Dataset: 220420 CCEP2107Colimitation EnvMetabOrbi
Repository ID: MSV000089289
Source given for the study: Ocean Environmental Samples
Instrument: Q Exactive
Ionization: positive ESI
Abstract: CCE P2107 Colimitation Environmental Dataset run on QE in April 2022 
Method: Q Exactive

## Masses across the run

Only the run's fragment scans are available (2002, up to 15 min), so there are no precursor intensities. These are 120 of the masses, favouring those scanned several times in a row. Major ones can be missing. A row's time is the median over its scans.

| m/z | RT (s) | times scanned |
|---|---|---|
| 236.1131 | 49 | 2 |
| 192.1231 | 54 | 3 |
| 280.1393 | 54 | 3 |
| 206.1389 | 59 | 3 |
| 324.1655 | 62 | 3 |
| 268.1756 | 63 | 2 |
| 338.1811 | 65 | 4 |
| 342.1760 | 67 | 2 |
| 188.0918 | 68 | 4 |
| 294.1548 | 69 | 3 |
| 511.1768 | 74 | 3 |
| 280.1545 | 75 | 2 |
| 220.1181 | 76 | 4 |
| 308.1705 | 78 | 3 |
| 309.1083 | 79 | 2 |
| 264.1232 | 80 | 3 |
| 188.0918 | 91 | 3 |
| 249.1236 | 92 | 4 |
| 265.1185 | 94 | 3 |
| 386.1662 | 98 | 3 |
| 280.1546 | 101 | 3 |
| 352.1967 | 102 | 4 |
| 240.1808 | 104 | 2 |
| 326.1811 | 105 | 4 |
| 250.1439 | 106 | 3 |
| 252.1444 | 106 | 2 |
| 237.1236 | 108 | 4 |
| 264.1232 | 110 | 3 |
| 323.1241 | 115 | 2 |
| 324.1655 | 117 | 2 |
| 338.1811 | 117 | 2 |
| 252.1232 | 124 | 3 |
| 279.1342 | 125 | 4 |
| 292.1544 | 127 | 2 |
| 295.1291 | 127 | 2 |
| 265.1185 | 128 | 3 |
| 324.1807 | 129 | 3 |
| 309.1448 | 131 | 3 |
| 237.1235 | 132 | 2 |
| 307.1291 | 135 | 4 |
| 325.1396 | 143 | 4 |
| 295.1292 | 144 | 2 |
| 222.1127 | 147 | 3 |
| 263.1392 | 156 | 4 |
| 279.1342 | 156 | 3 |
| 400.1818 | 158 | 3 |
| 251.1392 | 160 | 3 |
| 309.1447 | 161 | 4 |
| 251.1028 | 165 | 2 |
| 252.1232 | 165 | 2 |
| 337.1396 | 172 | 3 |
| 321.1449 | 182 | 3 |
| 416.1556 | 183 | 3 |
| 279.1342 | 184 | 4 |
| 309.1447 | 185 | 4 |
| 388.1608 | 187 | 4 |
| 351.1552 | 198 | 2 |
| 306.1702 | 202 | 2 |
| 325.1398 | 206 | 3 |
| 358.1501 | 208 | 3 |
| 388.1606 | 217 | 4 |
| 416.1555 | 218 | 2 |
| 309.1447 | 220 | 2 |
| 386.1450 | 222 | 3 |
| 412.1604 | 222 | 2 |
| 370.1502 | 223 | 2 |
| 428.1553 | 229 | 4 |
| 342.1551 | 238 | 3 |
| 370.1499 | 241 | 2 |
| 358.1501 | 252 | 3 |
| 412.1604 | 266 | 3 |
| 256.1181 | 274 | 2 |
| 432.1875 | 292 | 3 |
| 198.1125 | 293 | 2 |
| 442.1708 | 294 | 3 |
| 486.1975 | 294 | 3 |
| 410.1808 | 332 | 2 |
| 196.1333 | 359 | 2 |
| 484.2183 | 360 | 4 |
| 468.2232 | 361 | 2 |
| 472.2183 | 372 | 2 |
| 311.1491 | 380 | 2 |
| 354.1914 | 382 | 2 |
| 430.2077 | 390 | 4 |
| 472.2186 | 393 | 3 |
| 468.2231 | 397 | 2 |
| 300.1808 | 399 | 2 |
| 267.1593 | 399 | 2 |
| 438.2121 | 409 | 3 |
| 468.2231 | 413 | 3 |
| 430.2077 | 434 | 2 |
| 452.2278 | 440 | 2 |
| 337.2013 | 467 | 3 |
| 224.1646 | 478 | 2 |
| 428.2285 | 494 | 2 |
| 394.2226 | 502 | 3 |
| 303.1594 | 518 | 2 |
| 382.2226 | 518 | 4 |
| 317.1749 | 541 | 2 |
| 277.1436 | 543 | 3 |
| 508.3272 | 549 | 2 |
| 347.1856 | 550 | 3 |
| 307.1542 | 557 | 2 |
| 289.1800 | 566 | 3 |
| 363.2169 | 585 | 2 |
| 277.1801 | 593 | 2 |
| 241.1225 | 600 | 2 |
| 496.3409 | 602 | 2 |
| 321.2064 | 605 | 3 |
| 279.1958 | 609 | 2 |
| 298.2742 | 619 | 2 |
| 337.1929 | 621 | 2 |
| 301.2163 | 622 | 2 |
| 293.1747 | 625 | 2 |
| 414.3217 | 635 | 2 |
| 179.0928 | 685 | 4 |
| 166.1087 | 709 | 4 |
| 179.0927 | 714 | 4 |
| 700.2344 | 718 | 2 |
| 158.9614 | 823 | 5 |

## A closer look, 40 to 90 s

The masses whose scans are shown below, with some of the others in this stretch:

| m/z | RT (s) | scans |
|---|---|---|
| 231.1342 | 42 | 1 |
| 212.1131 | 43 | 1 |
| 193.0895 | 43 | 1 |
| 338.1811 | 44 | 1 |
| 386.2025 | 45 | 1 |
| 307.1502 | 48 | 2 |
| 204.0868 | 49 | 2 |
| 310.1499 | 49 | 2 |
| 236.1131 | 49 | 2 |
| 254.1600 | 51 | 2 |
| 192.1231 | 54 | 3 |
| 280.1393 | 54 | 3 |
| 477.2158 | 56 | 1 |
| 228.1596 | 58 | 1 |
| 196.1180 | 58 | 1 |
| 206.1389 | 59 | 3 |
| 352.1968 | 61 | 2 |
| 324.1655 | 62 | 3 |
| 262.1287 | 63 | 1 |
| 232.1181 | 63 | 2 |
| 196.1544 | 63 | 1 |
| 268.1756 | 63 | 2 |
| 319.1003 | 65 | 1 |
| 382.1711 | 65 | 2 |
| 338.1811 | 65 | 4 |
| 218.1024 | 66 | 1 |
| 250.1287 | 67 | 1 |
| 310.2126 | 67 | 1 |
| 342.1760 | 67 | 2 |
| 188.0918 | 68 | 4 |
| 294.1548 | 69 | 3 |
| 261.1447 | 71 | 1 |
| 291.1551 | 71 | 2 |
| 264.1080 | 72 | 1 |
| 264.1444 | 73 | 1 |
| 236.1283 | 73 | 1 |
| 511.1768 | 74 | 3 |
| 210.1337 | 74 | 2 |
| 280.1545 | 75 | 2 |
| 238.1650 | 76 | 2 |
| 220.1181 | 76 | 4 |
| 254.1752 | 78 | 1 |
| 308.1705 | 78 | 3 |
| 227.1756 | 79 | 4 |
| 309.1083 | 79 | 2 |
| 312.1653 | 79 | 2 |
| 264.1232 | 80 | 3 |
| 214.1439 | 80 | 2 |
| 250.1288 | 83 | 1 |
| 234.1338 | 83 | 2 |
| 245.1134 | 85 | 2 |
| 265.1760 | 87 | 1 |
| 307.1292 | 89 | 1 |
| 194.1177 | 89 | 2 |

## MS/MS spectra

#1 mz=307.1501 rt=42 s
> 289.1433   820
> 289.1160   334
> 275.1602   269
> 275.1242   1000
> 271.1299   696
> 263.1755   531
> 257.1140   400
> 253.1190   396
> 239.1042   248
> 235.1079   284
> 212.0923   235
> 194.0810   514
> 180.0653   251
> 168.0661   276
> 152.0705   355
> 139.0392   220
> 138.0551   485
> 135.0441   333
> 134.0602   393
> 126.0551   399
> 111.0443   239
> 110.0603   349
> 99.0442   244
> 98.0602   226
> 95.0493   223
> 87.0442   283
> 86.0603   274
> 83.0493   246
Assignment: Likely formula C12H22N2O7 ([M+H]+, ion C12H23N2O7+).
Peak formulas, by exact mass: 289.1160 = C12H19NO7+•; 275.1242 = C11H19N2O6+ loss of CH4O; 271.1299 = C12H19N2O5+ loss of 2 H2O; 257.1140 = C11H17N2O5+; 253.1190 = C12H17N2O4+ loss of 3 H2O; 235.1079 = C12H15N2O3+; 212.0923 = C10H14NO4+; 194.0810 = C10H12NO3+; 180.0653 = C9H10NO3+; 168.0661 = C8H10NO3+; 152.0705 = C8H10NO2+; 139.0392 = C7H7O3+; 138.0551 = C7H8NO2+; 135.0441 = C8H7O2+; 134.0602 = C8H8NO+; 126.0551 = C6H8NO2+; 111.0443 = C6H7O2+; 110.0603 = C6H8NO+; 99.0442 = C5H7O2+; 98.0602 = C5H8NO+; 95.0493 = C6H7O+; 87.0442 = C4H7O2+; 86.0603 = C4H8NO+; 83.0493 = C5H7O+

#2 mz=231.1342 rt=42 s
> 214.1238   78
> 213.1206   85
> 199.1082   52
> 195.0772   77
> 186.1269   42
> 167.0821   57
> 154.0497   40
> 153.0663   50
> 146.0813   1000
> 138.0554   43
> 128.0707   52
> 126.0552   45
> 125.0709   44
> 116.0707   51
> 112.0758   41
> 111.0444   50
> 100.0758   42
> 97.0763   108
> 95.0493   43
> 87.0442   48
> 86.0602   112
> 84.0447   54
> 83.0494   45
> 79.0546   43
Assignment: The ion is C10H19N2O4+.
Peak formulas, by exact mass: 199.1082 = C9H15N2O3+ loss of CH4O; 167.0821 = C8H11N2O2+; 154.0497 = C7H8NO3+; 153.0663 = C7H9N2O2+; 146.0813 = C6H12NO3+ loss of C4H7NO; 138.0554 = C7H8NO2+; 128.0707 = C6H10NO2+; 126.0552 = C6H8NO2+; 125.0709 = C6H9N2O+; 116.0707 = C5H10NO2+; 112.0758 = C6H10NO+; 111.0444 = C6H7O2+; 100.0758 = C5H10NO+; 97.0763 = C5H9N2+; 95.0493 = C6H7O+; 87.0442 = C4H7O2+; 86.0602 = C4H8NO+; 84.0447 = C4H6NO+; 83.0494 = C5H7O+; 79.0546 = C6H7+

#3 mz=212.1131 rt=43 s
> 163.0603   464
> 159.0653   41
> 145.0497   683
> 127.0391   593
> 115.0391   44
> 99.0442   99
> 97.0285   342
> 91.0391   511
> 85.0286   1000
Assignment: Tentatively Methyl beta-galactoside, COC1OC(CO)C(O)C(O)C1O or a related isomer (C7H14O6, [M+NH4]+).
Peak formulas, by exact mass: 163.0603 = C6H11O5+; 159.0653 = C7H11O4+ loss of 2 H2O + NH3; 145.0497 = C6H9O4+; 127.0391 = C6H7O3+; 115.0391 = C5H7O3+; 99.0442 = C5H7O2+; 97.0285 = C5H5O2+; 91.0391 = C3H7O3+; 85.0286 = C4H5O2+

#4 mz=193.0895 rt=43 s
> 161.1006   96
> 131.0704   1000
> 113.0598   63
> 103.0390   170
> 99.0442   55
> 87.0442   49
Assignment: Likely formula C8H17O3S ([M]+, ion C8H17O3S+).
Candidates for C8H17O3S [M]+, with the chance of each: COC(=O)CC(O)CC[S+](C)C (in silico) (14%); something else (86%)
Peak formulas, by exact mass: 131.0704 = C6H11O3+ loss of C2H6S; 113.0598 = C6H9O2+; 103.0390 = C4H7O3+ loss of C4H10S; 99.0442 = C5H7O2+; 87.0442 = C4H7O2+

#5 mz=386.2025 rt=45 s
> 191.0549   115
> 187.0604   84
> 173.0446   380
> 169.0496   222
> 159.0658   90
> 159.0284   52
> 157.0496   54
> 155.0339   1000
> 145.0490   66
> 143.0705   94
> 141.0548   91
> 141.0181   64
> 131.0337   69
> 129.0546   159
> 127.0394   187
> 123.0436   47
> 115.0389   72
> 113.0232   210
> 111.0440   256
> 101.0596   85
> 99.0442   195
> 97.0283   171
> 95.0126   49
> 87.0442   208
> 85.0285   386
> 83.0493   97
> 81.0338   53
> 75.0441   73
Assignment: Small ions: 173.0446 C7H9O5+, 169.0496 C8H9O4+, 159.0658 C7H11O4+, 157.0496 C7H9O4+, 155.0339 C7H7O4+, 143.0705 C7H11O3+, 141.0548 C7H9O3+, 141.0181 C6H5O4+, 131.0337 C5H7O4+, 129.0546 C6H9O3+, 127.0394 C6H7O3+, 115.0389 C5H7O3+, 113.0232 C5H5O3+, 111.0440 C6H7O2+, 101.0596 C5H9O2+, 99.0442 C5H7O2+, 97.0283 C5H5O2+, 87.0442 C4H7O2+, 85.0285 C4H5O2+, 83.0493 C5H7O+, 81.0338 C5H5O+, 75.0441 C3H7O2+.

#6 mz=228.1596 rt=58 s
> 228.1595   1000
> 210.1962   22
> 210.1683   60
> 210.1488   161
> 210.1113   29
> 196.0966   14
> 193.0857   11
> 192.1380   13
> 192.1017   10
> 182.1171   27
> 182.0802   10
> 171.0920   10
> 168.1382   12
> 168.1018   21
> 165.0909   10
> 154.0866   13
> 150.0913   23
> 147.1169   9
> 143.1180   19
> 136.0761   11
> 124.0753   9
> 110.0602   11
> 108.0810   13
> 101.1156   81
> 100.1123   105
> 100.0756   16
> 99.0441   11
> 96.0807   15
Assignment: The ion is C12H22NO3+.
Peak formulas, by exact mass: 228.1595 = precursor; 210.1488 = C12H20NO2+ loss of H2O; 192.1380 = C12H18NO+ loss of 2 H2O; 182.1171 = C10H16NO2+ loss of C2H6O; 168.1382 = C10H18NO+ loss of C2H4O2; 168.1018 = C9H14NO2+ loss of C3H8O; 165.0909 = C10H13O2+; 154.0866 = C8H12NO2+ loss of C4H10O; 150.0913 = C9H12NO+; 147.1169 = C11H15+; 124.0753 = C7H10NO+; 110.0602 = C6H8NO+; 108.0810 = C7H10N+; 100.1123 = C6H14N+; 100.0756 = C5H10NO+; 99.0441 = C5H7O2+; 96.0807 = C6H10N+

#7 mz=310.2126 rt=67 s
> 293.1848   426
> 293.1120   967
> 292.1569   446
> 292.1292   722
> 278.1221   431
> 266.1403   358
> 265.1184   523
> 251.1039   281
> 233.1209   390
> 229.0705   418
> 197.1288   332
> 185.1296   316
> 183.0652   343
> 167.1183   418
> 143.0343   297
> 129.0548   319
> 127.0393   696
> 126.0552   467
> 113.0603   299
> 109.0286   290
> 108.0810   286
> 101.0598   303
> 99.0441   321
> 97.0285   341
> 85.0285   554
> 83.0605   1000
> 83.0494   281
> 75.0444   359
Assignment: Small ions: 167.1183 C9H15N2O+, 129.0548 C6H9O3+, 127.0393 C6H7O3+, 126.0552 C6H8NO2+, 113.0603 C6H9O2+, 109.0286 C6H5O2+, 108.0810 C7H10N+, 101.0598 C5H9O2+, 99.0441 C5H7O2+, 97.0285 C5H5O2+, 85.0285 C4H5O2+, 83.0605 C4H7N2+, 83.0494 C5H7O+, 75.0444 C3H7O2+.

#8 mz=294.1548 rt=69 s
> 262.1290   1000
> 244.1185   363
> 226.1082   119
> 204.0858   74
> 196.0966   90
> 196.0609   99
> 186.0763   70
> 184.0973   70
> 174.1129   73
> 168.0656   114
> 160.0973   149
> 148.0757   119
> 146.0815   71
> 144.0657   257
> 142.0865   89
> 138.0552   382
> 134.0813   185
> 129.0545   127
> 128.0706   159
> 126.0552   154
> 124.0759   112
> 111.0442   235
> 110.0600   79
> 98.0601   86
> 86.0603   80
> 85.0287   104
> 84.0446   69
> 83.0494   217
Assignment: Likely formula C12H23NO7 ([M+H]+, ion C12H24NO7+). Likely class: Organooxygen compounds.
Peak formulas, by exact mass: 262.1290 = C11H20NO6+ loss of CH4O; 244.1185 = C11H18NO5+; 226.1082 = C11H16NO4+; 196.0966 = C10H14NO3+; 196.0609 = C9H10NO4+; 184.0973 = C9H14NO3+; 174.1129 = C8H16NO3+; 160.0973 = C7H14NO3+; 148.0757 = C9H10NO+; 146.0815 = C6H12NO3+; 144.0657 = C6H10NO3+; 142.0865 = C7H12NO2+; 138.0552 = C7H8NO2+; 134.0813 = C5H12NO3+; 129.0545 = C6H9O3+; 128.0706 = C6H10NO2+; 126.0552 = C6H8NO2+; 124.0759 = C7H10NO+; 111.0442 = C6H7O2+; 110.0600 = C6H8NO+; 98.0601 = C5H8NO+; 86.0603 = C4H8NO+; 85.0287 = C4H5O2+; 84.0446 = C4H6NO+; 83.0494 = C5H7O+

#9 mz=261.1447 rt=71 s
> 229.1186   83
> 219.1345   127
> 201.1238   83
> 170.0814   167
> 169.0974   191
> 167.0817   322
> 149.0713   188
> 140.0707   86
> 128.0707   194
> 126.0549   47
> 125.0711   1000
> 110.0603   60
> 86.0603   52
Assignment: Likely formula C11H20N2O5 ([M+H]+, ion C11H21N2O5+).
Peak formulas, by exact mass: 229.1186 = C10H17N2O4+ loss of CH4O; 219.1345 = C9H19N2O4+ loss of C2H2O; 201.1238 = C9H17N2O3+ loss of C2H4O2; 170.0814 = C8H12NO3+ loss of C3H9NO2; 169.0974 = C8H13N2O2+ loss of C3H8O3; 167.0817 = C8H11N2O2+; 149.0713 = C8H9N2O+; 140.0707 = C7H10NO2+; 128.0707 = C6H10NO2+; 126.0549 = C6H8NO2+; 125.0711 = C6H9N2O+; 110.0603 = C6H8NO+; 86.0603 = C4H8NO+

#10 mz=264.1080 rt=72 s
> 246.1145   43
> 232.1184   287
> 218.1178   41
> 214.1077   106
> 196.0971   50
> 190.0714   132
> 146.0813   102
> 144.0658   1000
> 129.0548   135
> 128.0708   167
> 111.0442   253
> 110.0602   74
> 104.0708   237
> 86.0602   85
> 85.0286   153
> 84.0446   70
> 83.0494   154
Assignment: The ion is C10H18NO7+.
Peak formulas, by exact mass: 190.0714 = C7H12NO5+ loss of C3H6O2; 146.0813 = C6H12NO3+; 144.0658 = C6H10NO3+; 129.0548 = C6H9O3+; 128.0708 = C6H10NO2+; 111.0442 = C6H7O2+; 110.0602 = C6H8NO+; 104.0708 = C4H10NO2+; 86.0602 = C4H8NO+; 85.0286 = C4H5O2+; 84.0446 = C4H6NO+; 83.0494 = C5H7O+

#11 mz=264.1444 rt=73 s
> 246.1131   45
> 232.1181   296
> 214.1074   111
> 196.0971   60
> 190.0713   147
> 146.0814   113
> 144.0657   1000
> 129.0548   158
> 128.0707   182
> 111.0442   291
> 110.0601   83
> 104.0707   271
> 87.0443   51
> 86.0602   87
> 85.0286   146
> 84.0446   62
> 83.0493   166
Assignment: Likely formula C11H21NO6 ([M+H]+, ion C11H22NO6+).
Peak formulas, by exact mass: 232.1181 = C10H18NO5+ loss of CH4O; 214.1074 = C10H16NO4+; 196.0971 = C10H14NO3+; 190.0713 = C7H12NO5+ loss of C4H10O; 146.0814 = C6H12NO3+; 144.0657 = C6H10NO3+; 129.0548 = C6H9O3+; 128.0707 = C6H10NO2+; 111.0442 = C6H7O2+; 110.0601 = C6H8NO+; 104.0707 = C4H10NO2+; 87.0443 = C4H7O2+; 86.0602 = C4H8NO+; 85.0286 = C4H5O2+; 84.0446 = C4H6NO+; 83.0493 = C5H7O+

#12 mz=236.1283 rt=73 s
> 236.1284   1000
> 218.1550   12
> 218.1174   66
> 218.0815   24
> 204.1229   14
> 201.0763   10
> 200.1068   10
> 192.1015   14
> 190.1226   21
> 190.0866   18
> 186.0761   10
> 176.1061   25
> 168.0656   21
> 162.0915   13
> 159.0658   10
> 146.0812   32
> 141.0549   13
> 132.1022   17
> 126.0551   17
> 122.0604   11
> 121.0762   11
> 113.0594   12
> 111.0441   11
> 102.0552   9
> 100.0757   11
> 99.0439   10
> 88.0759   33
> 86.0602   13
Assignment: The ion is C13H18NO3+.
Peak formulas, by exact mass: 236.1284 = precursor; 218.1174 = C13H16NO2+ loss of H2O; 200.1068 = C13H14NO+ loss of 2 H2O; 192.1015 = C11H14NO2+ loss of C2H4O; 190.1226 = C12H16NO+ loss of CH2O2; 190.0866 = C11H12NO2+ loss of C2H6O; 168.0656 = C8H10NO3+ loss of C5H8; 162.0915 = C10H12NO+ loss of C3H6O2; 146.0812 = C6H12NO3+ loss of C7H6; 141.0549 = C7H9O3+ loss of C6H9N; 132.1022 = C6H14NO2+; 126.0551 = C6H8NO2+; 122.0604 = C7H8NO+; 113.0594 = C6H9O2+; 111.0441 = C6H7O2+; 102.0552 = C4H8NO2+; 100.0757 = C5H10NO+; 99.0439 = C5H7O2+; 88.0759 = C4H10NO+; 86.0602 = C4H8NO+

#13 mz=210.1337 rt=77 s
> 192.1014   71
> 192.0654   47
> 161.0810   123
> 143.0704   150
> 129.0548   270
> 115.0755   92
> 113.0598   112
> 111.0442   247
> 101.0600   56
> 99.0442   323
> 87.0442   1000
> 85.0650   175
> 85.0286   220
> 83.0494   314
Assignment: Likely formula C8H16O5 ([M+NH4]+, ion C8H20NO5+). Likely class: Organooxygen compounds.
Peak formulas, by exact mass: 161.0810 = C7H13O4+; 143.0704 = C7H11O3+; 129.0548 = C6H9O3+; 115.0755 = C6H11O2+; 113.0598 = C6H9O2+; 111.0442 = C6H7O2+; 101.0600 = C5H9O2+; 99.0442 = C5H7O2+; 87.0442 = C4H7O2+; 85.0650 = C5H9O+; 85.0286 = C4H5O2+; 83.0494 = C5H7O+

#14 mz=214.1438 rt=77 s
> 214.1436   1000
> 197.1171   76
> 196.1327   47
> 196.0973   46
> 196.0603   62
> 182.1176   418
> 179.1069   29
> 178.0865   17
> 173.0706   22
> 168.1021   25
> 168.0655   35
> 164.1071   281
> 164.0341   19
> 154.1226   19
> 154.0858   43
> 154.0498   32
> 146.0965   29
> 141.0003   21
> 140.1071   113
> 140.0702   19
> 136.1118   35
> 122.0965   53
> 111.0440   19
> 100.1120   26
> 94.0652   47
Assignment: Likely formula C11H19NO3 ([M+H]+, ion C11H20NO3+).
Peak formulas, by exact mass: 214.1436 = precursor; 197.1171 = C11H17O3+ loss of NH3; 196.1327 = C11H18NO2+ loss of H2O; 182.1176 = C10H16NO2+ loss of CH4O; 179.1069 = C11H15O2+ loss of H2O + NH3; 168.1021 = C9H14NO2+ loss of C2H6O; 164.1071 = C10H14NO+; 154.1226 = C9H16NO+ loss of C2H4O2; 154.0858 = C8H12NO2+ loss of C3H8O; 146.0965 = C10H12N+; 140.1071 = C8H14NO+ loss of C3H6O2; 140.0702 = C7H10NO2+ loss of C4H10O; 136.1118 = C9H14N+ loss of C2H6O3; 122.0965 = C8H12N+ loss of C3H8O3; 111.0440 = C6H7O2+; 100.1120 = C6H14N+; 94.0652 = C6H8N+

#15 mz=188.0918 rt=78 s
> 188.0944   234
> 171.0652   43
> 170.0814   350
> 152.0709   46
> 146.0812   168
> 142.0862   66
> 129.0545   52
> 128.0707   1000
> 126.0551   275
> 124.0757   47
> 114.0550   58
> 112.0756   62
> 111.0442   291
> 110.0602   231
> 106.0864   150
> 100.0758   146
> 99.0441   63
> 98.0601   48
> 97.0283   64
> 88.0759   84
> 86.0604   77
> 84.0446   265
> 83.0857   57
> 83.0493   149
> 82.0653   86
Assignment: The ion is C8H14NO4+. Likely class: Organooxygen compounds. Possibly formed in the source.
Peak formulas, by exact mass: 171.0652 = C8H11O4+ loss of NH3; 170.0814 = C8H12NO3+ loss of H2O; 152.0709 = C8H10NO2+ loss of 2 H2O; 146.0812 = C6H12NO3+ loss of C2H2O; 142.0862 = C7H12NO2+ loss of CH2O2; 129.0545 = C6H9O3+ loss of C2H5NO; 128.0707 = C6H10NO2+ loss of C2H4O2; 126.0551 = C6H8NO2+ loss of C2H6O2; 124.0757 = C7H10NO+ loss of CH2O2 + H2O; 114.0550 = C5H8NO2+ loss of C3H6O2; 112.0756 = C6H10NO+ loss of C2H4O3; 111.0442 = C6H7O2+ loss of C2H7NO2; 110.0602 = C6H8NO+ loss of C2H6O3; 106.0864 = C4H12NO2+ loss of C4H2O2; 100.0758 = C5H10NO+ loss of C3H4O3; 99.0441 = C5H7O2+ loss of C3H7NO2; 98.0601 = C5H8NO+ loss of C3H6O3; 97.0283 = C5H5O2+ loss of C3H9NO2; 88.0759 = C4H10NO+; 86.0604 = C4H8NO+; 84.0446 = C4H6NO+; 83.0857 = C6H11+; 83.0493 = C5H7O+; 82.0653 = C5H8N+

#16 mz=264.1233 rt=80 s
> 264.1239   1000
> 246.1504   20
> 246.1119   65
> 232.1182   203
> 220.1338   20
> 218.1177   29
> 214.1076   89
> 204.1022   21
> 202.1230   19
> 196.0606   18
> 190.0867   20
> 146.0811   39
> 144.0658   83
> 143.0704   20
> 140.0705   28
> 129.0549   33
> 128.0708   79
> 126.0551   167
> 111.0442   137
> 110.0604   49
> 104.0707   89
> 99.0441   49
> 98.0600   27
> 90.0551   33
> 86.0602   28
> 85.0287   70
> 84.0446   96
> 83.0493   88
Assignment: The ion is C14H18NO4+.
Peak formulas, by exact mass: 264.1239 = precursor; 246.1119 = C14H16NO3+ loss of H2O; 220.1338 = C13H18NO2+ loss of CO2; 218.1177 = C13H16NO2+ loss of CH2O2; 214.1076 = C10H16NO4+ loss of C4H2; 204.1022 = C12H14NO2+ loss of C2H4O2; 202.1230 = C13H16NO+ loss of CH2O3; 196.0606 = C9H10NO4+ loss of C5H8; 190.0867 = C11H12NO2+ loss of C3H6O2; 146.0811 = C6H12NO3+; 144.0658 = C6H10NO3+; 143.0704 = C7H11O3+; 140.0705 = C7H10NO2+; 129.0549 = C6H9O3+; 128.0708 = C6H10NO2+; 126.0551 = C6H8NO2+; 111.0442 = C6H7O2+; 110.0604 = C6H8NO+; 104.0707 = C4H10NO2+; 99.0441 = C5H7O2+; 98.0600 = C5H8NO+; 90.0551 = C3H8NO2+; 86.0602 = C4H8NO+; 85.0287 = C4H5O2+; 84.0446 = C4H6NO+; 83.0493 = C5H7O+

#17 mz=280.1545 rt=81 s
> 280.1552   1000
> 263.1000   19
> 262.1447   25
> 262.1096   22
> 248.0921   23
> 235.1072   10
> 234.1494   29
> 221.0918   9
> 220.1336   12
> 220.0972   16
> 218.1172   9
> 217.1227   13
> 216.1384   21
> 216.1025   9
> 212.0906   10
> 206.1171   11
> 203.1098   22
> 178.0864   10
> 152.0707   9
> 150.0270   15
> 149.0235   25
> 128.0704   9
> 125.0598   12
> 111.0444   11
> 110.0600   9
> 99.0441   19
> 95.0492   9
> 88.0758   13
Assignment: The ion is C15H22NO4+.
Peak formulas, by exact mass: 280.1552 = precursor; 262.1447 = C15H20NO3+ loss of H2O; 234.1494 = C14H20NO2+ loss of CH2O2; 220.1336 = C13H18NO2+ loss of C2H4O2; 220.0972 = C12H14NO3+ loss of C3H8O; 218.1172 = C13H16NO2+ loss of C2H6O2; 217.1227 = C14H17O2+ loss of CH5NO2; 216.1384 = C14H18NO+ loss of CH2O2 + H2O; 216.1025 = C13H14NO2+; 206.1171 = C12H16NO2+ loss of C3H6O2; 178.0864 = C10H12NO2+; 152.0707 = C8H10NO2+; 149.0235 = C8H5O3+; 128.0704 = C6H10NO2+; 125.0598 = C7H9O2+; 111.0444 = C6H7O2+; 110.0600 = C6H8NO+; 99.0441 = C5H7O2+; 95.0492 = C6H7O+; 88.0758 = C4H10NO+

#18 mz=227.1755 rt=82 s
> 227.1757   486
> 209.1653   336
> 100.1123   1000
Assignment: The ion is C12H23N2O2+.
Peak formulas, by exact mass: 227.1757 = precursor; 209.1653 = C12H21N2O+ loss of H2O; 100.1123 = C6H14N+

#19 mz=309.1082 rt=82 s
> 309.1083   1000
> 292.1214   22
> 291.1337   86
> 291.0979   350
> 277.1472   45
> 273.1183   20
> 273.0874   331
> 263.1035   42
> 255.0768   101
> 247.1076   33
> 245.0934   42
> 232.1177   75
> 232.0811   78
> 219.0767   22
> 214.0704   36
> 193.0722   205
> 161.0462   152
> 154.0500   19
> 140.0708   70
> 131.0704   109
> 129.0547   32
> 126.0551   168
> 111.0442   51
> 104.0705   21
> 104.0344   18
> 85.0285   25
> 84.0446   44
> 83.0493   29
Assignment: The ion is C14H17N2O6+.
Candidates for C14H16N2O6 [M+H]+, with the chance of each: Indicaxanthin, O=C([O-])C1=CC(=CC=[N+]2CCCC2C(=O)O)CC(C(=O)O)N1 (10%); something else (90%)
Peak formulas, by exact mass: 309.1083 = precursor; 291.0979 = C14H15N2O5+ loss of H2O; 273.0874 = C14H13N2O4+ loss of 2 H2O; 263.1035 = C13H15N2O4+ loss of CH2O2; 255.0768 = C14H11N2O3+ loss of 3 H2O; 247.1076 = C13H15N2O3+ loss of CH2O3; 232.0811 = C9H14NO6+ loss of C5H3N; 219.0767 = C11H11N2O3+ loss of C3H6O3; 214.0704 = C9H12NO5+ loss of C5H5NO; 154.0500 = C7H8NO3+; 140.0708 = C7H10NO2+; 131.0704 = C6H11O3+; 129.0547 = C6H9O3+; 126.0551 = C6H8NO2+; 111.0442 = C6H7O2+; 104.0705 = C4H10NO2+; 104.0344 = C3H6NO3+; 85.0285 = C4H5O2+; 84.0446 = C4H6NO+; 83.0493 = C5H7O+

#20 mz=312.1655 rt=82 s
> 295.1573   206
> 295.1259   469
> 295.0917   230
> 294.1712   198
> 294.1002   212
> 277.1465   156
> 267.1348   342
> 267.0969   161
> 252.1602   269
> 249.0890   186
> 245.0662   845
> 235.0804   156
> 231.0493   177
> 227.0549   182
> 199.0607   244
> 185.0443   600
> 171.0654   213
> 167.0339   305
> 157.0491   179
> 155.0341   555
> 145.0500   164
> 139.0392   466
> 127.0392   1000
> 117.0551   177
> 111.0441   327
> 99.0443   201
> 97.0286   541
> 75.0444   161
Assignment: Tentative composition C12H26NO8+. This ion alone may not settle the call.
Peak formulas, by exact mass: 199.0607 = C9H11O5+; 171.0654 = C8H11O4+; 167.0339 = C8H7O4+; 157.0491 = C7H9O4+; 155.0341 = C7H7O4+; 145.0500 = C6H9O4+; 139.0392 = C7H7O3+; 127.0392 = C6H7O3+; 117.0551 = C5H9O3+; 111.0441 = C6H7O2+; 99.0443 = C5H7O2+; 97.0286 = C5H5O2+; 75.0444 = C3H7O2+

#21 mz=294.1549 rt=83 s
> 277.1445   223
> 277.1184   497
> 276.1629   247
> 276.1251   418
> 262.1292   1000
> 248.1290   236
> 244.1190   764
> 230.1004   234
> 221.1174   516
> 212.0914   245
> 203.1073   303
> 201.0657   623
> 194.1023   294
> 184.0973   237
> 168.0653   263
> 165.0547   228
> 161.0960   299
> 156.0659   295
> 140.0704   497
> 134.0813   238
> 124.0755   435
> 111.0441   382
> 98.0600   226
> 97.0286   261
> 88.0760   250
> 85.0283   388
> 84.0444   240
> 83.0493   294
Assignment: Likely formula C12H23NO7 ([M+H]+, ion C12H24NO7+). This scan alone may not settle the call.
Peak formulas, by exact mass: 262.1292 = C11H20NO6+ loss of CH4O; 244.1190 = C11H18NO5+; 212.0914 = C10H14NO4+; 194.1023 = C7H16NO5+; 184.0973 = C9H14NO3+; 165.0547 = C9H9O3+; 161.0960 = C11H13O+; 156.0659 = C7H10NO3+; 140.0704 = C7H10NO2+; 134.0813 = C5H12NO3+; 124.0755 = C7H10NO+; 111.0441 = C6H7O2+; 98.0600 = C5H8NO+; 97.0286 = C5H5O2+; 88.0760 = C4H10NO+; 85.0283 = C4H5O2+; 84.0444 = C4H6NO+; 83.0493 = C5H7O+

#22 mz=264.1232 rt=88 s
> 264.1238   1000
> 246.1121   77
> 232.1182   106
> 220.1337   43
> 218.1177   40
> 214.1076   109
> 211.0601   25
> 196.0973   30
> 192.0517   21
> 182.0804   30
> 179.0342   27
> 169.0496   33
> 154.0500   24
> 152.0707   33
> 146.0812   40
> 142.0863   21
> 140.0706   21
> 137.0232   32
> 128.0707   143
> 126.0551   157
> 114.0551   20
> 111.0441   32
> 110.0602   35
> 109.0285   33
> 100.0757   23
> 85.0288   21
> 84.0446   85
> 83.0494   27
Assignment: The ion is C14H18NO4+.
Peak formulas, by exact mass: 264.1238 = precursor; 246.1121 = C14H16NO3+ loss of H2O; 220.1337 = C13H18NO2+ loss of CO2; 218.1177 = C13H16NO2+ loss of CH2O2; 214.1076 = C10H16NO4+ loss of C4H2; 196.0973 = C10H14NO3+ loss of C4H4O; 179.0342 = C9H7O4+ loss of C5H11N; 169.0496 = C8H9O4+ loss of C6H9N; 154.0500 = C7H8NO3+; 152.0707 = C8H10NO2+; 146.0812 = C6H12NO3+; 142.0863 = C7H12NO2+; 140.0706 = C7H10NO2+; 137.0232 = C7H5O3+; 128.0707 = C6H10NO2+; 126.0551 = C6H8NO2+; 114.0551 = C5H8NO2+; 111.0441 = C6H7O2+; 110.0602 = C6H8NO+; 109.0285 = C6H5O2+; 100.0757 = C5H10NO+; 85.0288 = C4H5O2+; 84.0446 = C4H6NO+; 83.0494 = C5H7O+

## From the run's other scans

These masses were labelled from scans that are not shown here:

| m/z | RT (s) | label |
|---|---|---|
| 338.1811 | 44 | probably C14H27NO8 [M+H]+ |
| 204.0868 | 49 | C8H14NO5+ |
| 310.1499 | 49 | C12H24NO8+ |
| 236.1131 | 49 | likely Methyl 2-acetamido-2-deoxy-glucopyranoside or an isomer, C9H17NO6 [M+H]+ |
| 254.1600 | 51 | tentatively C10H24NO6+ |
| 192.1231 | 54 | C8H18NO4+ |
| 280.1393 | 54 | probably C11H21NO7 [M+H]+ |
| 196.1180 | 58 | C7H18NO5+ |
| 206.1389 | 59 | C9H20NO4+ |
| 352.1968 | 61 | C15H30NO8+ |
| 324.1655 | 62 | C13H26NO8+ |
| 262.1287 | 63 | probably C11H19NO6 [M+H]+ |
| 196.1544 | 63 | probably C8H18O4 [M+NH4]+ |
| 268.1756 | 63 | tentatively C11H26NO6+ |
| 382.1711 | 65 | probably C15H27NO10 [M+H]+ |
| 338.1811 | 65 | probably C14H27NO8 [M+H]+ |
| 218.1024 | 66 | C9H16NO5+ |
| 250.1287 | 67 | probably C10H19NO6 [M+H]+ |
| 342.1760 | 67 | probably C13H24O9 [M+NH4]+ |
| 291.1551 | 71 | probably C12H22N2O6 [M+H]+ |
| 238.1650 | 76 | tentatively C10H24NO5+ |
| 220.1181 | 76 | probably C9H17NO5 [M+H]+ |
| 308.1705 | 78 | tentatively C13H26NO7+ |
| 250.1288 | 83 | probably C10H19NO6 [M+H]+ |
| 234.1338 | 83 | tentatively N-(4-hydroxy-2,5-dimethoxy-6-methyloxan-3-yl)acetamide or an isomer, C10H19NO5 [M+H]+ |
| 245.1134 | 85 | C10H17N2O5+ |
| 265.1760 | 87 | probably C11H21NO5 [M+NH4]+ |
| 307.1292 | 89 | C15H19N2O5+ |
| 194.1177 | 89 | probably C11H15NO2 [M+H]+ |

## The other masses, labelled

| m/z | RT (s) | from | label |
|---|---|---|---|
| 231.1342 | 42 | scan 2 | C10H19N2O4+ |
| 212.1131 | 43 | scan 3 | tentatively Methyl beta-galactoside or an isomer, C7H14O6 [M+NH4]+ |
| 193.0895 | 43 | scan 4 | probably C8H17O3S [M]+ |
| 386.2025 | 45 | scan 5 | no label |
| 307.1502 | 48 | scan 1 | probably C12H22N2O7 [M+H]+ |
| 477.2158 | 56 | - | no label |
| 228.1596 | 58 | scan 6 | C12H22NO3+ |
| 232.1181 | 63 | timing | probably [M+H-H2O]+ of the molecule that gives 250.1287 (C10H19NO6) |
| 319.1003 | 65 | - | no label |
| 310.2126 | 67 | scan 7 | no label |
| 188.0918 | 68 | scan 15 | C8H14NO4+ |
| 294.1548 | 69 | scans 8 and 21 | probably C12H23NO7 [M+H]+ |
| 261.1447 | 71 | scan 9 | probably C11H20N2O5 [M+H]+ |
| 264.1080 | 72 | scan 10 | C10H18NO7+ |
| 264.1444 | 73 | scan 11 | probably C11H21NO6 [M+H]+ |
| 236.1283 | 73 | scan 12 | C13H18NO3+ |
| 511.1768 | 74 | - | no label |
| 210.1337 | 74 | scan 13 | probably C8H16O5 [M+NH4]+ |
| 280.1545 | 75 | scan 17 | C15H22NO4+ |
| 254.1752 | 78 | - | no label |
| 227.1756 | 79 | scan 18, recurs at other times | C12H23N2O2+ (perhaps background, or a peak's tail) |
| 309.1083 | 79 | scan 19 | C14H17N2O6+ |
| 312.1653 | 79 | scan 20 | tentatively C12H26NO8+ |
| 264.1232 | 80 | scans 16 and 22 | C14H18NO4+ |
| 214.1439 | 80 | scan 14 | probably C11H19NO3 [M+H]+ |

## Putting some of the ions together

- At 67 s, 2 masses probably come from one molecule, C10H19NO6: 250.1287 [M+H]+ and 232.1181 [M+H-H2O]+.